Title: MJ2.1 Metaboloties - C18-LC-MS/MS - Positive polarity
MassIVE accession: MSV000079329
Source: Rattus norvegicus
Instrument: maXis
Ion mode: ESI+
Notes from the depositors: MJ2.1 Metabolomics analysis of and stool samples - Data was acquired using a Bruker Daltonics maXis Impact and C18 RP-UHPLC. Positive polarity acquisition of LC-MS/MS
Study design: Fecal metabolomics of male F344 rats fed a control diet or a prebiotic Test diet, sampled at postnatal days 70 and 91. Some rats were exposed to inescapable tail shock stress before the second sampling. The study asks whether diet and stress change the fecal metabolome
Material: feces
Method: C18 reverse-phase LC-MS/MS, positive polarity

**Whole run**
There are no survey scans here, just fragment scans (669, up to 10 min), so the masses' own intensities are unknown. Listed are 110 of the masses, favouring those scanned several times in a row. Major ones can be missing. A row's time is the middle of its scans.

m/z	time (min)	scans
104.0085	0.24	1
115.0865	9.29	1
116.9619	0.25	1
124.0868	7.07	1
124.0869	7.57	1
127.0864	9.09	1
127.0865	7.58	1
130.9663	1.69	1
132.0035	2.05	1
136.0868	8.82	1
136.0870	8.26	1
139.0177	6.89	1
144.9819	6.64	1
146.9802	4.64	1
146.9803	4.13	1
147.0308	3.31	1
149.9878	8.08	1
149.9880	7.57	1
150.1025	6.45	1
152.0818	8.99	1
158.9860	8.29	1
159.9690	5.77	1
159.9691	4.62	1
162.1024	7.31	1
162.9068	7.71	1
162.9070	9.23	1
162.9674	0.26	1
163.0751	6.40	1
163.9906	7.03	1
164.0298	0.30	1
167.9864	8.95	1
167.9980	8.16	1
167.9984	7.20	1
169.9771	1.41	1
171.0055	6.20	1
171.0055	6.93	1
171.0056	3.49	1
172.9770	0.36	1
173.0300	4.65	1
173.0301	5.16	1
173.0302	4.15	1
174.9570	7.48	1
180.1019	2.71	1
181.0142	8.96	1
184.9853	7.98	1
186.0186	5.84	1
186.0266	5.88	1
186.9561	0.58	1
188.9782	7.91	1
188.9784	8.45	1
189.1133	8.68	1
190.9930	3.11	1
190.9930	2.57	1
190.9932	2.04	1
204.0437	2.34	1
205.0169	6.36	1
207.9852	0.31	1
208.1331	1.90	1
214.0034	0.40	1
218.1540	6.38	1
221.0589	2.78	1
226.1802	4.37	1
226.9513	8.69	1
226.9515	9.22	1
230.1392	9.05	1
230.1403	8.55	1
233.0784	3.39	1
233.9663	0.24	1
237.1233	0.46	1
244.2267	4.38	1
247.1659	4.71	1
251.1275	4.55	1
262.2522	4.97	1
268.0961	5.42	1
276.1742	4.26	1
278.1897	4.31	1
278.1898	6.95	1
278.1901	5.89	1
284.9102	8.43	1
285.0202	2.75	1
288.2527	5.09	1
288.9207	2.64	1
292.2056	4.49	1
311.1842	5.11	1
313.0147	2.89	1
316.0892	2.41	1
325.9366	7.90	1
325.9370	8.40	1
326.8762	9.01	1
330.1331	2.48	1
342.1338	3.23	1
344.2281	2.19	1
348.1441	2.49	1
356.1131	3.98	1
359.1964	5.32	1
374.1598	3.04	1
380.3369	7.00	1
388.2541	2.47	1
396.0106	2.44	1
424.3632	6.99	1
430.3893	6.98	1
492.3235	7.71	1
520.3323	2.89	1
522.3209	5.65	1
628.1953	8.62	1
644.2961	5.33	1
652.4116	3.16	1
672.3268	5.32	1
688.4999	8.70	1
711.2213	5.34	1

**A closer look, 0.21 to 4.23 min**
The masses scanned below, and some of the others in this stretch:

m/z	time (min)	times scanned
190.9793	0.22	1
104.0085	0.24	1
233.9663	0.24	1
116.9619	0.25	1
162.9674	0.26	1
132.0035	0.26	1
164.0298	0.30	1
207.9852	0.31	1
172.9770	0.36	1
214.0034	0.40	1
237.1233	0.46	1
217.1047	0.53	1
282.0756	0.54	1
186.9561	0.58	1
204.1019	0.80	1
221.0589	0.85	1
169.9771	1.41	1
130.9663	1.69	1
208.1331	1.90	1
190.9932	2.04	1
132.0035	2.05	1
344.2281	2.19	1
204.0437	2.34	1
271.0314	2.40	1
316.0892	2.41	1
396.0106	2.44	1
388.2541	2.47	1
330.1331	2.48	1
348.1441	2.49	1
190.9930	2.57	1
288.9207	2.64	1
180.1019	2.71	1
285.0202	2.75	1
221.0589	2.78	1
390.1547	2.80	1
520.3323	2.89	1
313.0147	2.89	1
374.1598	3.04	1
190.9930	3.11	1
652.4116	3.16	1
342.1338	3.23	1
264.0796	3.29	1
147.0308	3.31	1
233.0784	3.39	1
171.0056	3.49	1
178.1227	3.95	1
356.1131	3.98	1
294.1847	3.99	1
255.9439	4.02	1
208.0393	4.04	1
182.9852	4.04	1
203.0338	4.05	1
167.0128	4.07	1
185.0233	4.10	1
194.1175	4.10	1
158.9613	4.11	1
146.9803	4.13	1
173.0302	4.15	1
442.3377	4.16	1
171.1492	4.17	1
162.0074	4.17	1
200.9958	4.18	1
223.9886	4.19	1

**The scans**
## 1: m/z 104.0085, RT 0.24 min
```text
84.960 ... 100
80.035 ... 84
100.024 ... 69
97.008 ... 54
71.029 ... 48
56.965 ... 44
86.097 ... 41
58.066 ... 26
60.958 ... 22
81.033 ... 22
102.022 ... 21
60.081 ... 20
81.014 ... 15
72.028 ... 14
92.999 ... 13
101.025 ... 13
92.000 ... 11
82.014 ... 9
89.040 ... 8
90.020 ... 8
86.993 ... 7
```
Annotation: No annotation.

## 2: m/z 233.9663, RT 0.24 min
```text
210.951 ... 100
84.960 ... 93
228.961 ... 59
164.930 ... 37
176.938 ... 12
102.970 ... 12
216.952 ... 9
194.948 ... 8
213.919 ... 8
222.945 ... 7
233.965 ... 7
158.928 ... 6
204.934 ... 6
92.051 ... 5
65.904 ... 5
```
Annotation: Reads as inorganic or metal-containing ion. Confidence 0.80.

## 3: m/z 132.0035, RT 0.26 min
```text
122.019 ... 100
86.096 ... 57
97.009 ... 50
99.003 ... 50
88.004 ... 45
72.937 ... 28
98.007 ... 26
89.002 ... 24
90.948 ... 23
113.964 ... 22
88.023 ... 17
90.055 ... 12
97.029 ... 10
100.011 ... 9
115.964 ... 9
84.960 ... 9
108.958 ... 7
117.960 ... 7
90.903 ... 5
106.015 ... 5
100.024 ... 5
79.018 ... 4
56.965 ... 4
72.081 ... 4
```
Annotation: Unknown.

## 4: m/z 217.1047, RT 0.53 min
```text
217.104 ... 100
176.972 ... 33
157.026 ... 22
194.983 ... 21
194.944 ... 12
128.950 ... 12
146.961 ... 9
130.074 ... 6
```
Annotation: Reads as inorganic or metal-containing ion. Confidence 0.80.

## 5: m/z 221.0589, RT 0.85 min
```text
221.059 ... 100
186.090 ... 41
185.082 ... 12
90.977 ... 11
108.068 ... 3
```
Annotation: Ion C10H10ClN4+, likely [M+H]+ of C10H9ClN4; structure open. Confidence 0.87.
Candidates for C10H9ClN4 [M+H]+, with the chance of each:
- 4-N-(6-chloropyridazin-3-yl)benzene-1,4-diamine, Nc1ccc(Nc2ccc(Cl)nn2)cc1 0.07
- Nc1ccc(Nc2nccc(Cl)n2)cc1 (in silico) 0.06
- 4-N-(5-chloropyrimidin-2-yl)benzene-1,4-diamine, Nc1ccc(Nc2ncc(Cl)cn2)cc1 0.06
- not listed 0.81
Fragment ions:
- 221.059 = precursor
- 186.090 = C10H10N4+•
- 185.082 = C10H9N4+

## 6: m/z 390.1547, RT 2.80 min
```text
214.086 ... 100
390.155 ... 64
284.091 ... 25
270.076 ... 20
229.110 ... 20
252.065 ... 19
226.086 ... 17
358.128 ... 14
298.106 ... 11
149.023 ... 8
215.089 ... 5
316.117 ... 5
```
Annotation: Ion C20H24NO7+, likely [M+H]+ of C20H23NO7; structure open. Confidence 0.75.
Fragment ions:
- 390.155 = precursor
- 358.128 = C19H20NO6+
- 316.117 = C17H18NO5+
- 298.106 = C17H16NO4+
- 284.091 = C16H14NO4+
- 270.076 = C15H12NO4+
- 229.110 = C14H15NO2+•
- 226.086 = C14H12NO2+
- 214.086 = C13H12NO2+
- 149.023 = C8H5O3+

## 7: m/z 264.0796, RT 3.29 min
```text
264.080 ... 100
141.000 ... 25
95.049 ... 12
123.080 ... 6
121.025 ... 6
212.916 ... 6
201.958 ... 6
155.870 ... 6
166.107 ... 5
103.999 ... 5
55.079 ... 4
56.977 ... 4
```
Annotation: Candidate ion formulas, none certain: C12H14N3O2S+ 0.13.

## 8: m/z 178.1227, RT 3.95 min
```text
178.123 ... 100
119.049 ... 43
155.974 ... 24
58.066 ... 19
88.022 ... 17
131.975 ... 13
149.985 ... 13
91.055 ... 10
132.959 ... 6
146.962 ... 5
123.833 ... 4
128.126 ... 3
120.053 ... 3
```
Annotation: Ion formula C11H16NO+; adduct and structure open.

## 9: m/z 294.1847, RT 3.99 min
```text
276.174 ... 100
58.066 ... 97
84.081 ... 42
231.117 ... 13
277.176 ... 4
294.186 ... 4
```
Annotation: Tentatively E-10-Hydroxyamitriptyline, CN(C)CCC=C1c2ccccc2CC(O)c2ccccc21 (C20H23NO, [M+H]+). Confidence 0.69.
Candidates for C20H23NO [M+H]+, with the chance of each:
- E-10-Hydroxyamitriptyline, CN(C)CCC=C1c2ccccc2CC(O)c2ccccc21 0.69
- CN(C)CCCC1(O)c2ccccc2C=Cc2ccccc21 0.07
- not listed 0.24
Fragment ions:
- 294.186 = precursor
- 276.174 = C20H22N+
- 231.117 = C18H15+
- 84.081 = C5H10N+
- 58.066 = C3H8N+

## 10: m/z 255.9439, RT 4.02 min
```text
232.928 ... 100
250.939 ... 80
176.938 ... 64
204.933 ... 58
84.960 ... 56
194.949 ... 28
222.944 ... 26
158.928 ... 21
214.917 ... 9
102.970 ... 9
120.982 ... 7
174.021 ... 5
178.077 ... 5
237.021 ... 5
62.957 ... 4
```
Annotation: Reads as inorganic or metal-containing ion. Confidence 0.80.

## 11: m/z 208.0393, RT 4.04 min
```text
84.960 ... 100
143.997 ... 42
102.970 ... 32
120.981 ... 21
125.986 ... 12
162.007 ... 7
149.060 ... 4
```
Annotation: Reads as calcium adduct ion (CaC7H10N3O2+). Confidence 0.80.

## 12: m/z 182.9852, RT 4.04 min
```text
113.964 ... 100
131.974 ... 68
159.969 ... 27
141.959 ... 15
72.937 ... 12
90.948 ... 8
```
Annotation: Reads as inorganic or metal-containing ion. Confidence 0.80.

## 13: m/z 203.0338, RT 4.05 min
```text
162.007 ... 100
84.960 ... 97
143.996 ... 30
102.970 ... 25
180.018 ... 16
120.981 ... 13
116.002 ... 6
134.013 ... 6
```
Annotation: Reads as calcium adduct ion (CaC5H11N2O4+). Confidence 0.66.

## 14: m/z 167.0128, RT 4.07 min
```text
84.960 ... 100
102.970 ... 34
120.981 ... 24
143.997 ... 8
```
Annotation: Reads as inorganic or metal-containing ion. Confidence 0.80.

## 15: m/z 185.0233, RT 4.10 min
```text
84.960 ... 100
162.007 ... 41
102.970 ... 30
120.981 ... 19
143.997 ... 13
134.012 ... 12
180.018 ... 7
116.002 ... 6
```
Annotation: Reads as calcium adduct ion (CaC5H9N2O3+). Confidence 0.93.

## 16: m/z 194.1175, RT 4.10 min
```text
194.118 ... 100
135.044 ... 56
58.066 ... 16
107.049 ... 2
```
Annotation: Tentatively (4-carboxyphenyl)methyl-trimethylazanium, C[N+](C)(C)Cc1ccc(C(=O)O)cc1 (C11H16NO2, [M]+). Confidence 0.58.
Candidates for C11H16NO2 [M]+, with the chance of each:
- (4-carboxyphenyl)methyl-trimethylazanium, C[N+](C)(C)Cc1ccc(C(=O)O)cc1 0.58
- (3-carboxyphenyl)methyl-trimethylazanium, C[N+](C)(C)Cc1cccc(C(=O)O)c1 0.06
- not listed 0.36
Fragment ions:
- 194.118 = precursor
- 135.044 = C8H7O2+
- 107.049 = C7H7O+
- 58.066 = C3H8N+

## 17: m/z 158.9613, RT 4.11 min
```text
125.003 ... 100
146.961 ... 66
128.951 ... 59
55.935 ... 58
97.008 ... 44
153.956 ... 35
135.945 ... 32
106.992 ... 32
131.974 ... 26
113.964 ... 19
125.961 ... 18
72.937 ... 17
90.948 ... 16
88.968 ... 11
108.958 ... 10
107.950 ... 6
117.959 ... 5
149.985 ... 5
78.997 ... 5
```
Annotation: Reads as salt cluster ion. Confidence 0.80.

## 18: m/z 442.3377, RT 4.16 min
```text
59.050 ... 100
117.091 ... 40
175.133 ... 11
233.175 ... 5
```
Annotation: Tentatively PPG (7), CC(O)COC(C)COC(C)COC(C)COC(C)COC(C)COC(C)CO (C21H44O8, [M+NH4]+). Confidence 0.60.
Candidates for C21H44O8 [M+NH4]+, with the chance of each:
- PPG (7), CC(O)COC(C)COC(C)COC(C)COC(C)COC(C)COC(C)CO 0.60
- CC(O)COCC(C)OCC(C)OCC(C)OCC(C)OCC(C)OCC(C)O 0.03
- not listed 0.37
Fragment ions:
- 233.175 = C12H25O4+
- 175.133 = C9H19O3+
- 117.091 = C6H13O2+
- 59.050 = C3H7O+

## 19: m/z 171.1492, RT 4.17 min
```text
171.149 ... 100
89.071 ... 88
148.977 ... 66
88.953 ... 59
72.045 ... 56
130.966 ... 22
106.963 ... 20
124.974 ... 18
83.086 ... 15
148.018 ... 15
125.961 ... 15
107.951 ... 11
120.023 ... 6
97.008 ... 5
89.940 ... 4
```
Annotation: Ion C9H19N2O+, likely [M+H]+ of C9H18N2O; structure open.

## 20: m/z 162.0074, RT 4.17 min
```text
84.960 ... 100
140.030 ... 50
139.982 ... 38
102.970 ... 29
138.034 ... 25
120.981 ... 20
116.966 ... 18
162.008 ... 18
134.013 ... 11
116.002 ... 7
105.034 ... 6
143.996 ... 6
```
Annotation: Reads as inorganic or metal-containing ion. Confidence 0.80.

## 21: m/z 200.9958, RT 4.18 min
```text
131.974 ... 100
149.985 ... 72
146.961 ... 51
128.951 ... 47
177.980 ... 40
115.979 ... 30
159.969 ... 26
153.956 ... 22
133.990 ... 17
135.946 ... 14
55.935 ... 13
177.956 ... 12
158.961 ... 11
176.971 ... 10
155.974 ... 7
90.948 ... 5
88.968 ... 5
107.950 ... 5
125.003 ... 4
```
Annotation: Reads as inorganic or metal-containing ion. Confidence 0.80.

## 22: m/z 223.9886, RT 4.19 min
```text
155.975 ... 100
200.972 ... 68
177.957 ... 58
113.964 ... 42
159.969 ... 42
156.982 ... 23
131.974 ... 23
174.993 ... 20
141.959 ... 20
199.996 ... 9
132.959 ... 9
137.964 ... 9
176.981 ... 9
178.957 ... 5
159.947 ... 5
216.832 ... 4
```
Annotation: Reads as inorganic or metal-containing ion. Confidence 0.80.

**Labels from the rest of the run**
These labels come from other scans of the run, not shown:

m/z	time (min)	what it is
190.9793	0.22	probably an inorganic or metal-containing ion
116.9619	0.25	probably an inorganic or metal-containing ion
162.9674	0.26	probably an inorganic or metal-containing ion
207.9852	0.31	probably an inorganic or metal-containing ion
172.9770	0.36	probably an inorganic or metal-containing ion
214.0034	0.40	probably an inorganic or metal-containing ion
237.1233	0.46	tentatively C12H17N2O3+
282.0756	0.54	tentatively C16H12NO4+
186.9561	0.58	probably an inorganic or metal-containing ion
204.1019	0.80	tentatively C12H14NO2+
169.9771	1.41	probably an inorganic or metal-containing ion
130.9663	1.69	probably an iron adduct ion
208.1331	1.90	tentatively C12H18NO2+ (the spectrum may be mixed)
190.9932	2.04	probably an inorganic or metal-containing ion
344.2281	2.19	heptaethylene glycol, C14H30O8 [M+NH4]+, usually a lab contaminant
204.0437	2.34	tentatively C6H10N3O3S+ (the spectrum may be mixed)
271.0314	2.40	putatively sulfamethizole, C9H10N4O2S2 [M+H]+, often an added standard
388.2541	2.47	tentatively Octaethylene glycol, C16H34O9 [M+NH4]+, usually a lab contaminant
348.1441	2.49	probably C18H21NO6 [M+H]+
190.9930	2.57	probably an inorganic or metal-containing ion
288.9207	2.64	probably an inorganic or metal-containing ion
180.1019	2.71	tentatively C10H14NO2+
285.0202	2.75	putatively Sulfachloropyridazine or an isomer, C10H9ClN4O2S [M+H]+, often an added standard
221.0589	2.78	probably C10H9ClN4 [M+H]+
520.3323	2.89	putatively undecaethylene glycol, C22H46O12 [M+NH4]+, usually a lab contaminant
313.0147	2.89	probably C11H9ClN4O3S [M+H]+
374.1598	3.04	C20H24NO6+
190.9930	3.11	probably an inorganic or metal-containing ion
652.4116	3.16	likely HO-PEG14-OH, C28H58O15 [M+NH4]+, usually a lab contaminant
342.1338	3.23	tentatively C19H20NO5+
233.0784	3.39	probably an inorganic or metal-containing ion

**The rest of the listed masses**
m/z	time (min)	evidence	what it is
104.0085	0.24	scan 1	unknown
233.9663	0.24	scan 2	probably an inorganic or metal-containing ion
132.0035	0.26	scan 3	unknown
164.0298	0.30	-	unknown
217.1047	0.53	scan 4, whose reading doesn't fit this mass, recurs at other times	unknown (perhaps background, or a peak's tail)
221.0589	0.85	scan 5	probably C10H9ClN4 [M+H]+
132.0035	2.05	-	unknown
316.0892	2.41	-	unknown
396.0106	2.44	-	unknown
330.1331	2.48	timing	probably [M+H-H2O]+ of the molecule that gives 348.1441 (C18H21NO6)
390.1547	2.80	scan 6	probably C20H23NO7 [M+H]+
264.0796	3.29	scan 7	unknown
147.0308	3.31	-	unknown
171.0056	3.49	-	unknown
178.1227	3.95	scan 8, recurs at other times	probably C11H16NO+ (perhaps background, or a peak's tail)
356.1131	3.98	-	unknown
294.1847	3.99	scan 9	tentatively E-10-Hydroxyamitriptyline, C20H23NO [M+H]+
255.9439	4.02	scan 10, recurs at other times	probably an inorganic or metal-containing ion (perhaps background, or a peak's tail)
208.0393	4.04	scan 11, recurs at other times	probably a calcium adduct ion (perhaps background, or a peak's tail)
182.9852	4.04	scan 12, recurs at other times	probably an inorganic or metal-containing ion (perhaps background, or a peak's tail)
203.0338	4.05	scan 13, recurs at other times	probably a calcium adduct ion (perhaps background, or a peak's tail)
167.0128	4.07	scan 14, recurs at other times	probably an inorganic or metal-containing ion (perhaps background, or a peak's tail)
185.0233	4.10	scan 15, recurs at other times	probably a calcium adduct ion (perhaps background, or a peak's tail)
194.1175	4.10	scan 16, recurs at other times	tentatively (4-carboxyphenyl)methyl-trimethylazanium, C11H16NO2 [M]+, usually a lab contaminant (perhaps background, or a peak's tail)
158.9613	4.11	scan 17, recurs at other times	probably a salt cluster ion (perhaps background, or a peak's tail)
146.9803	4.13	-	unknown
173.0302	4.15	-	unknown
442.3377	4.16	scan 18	tentatively PPG (7), C21H44O8 [M+NH4]+, usually a lab contaminant
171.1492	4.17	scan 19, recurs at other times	probably C9H18N2O [M+H]+ (perhaps background, or a peak's tail)
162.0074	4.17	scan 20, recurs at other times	probably an inorganic or metal-containing ion (perhaps background, or a peak's tail)
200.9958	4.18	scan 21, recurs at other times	probably an inorganic or metal-containing ion (perhaps background, or a peak's tail)
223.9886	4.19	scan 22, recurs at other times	probably an inorganic or metal-containing ion (perhaps background, or a peak's tail)

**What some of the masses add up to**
- At 2.49 min, 2 masses probably come from one molecule, C18H21NO6: 348.1441 [M+H]+ and 330.1331 [M+H-H2O]+.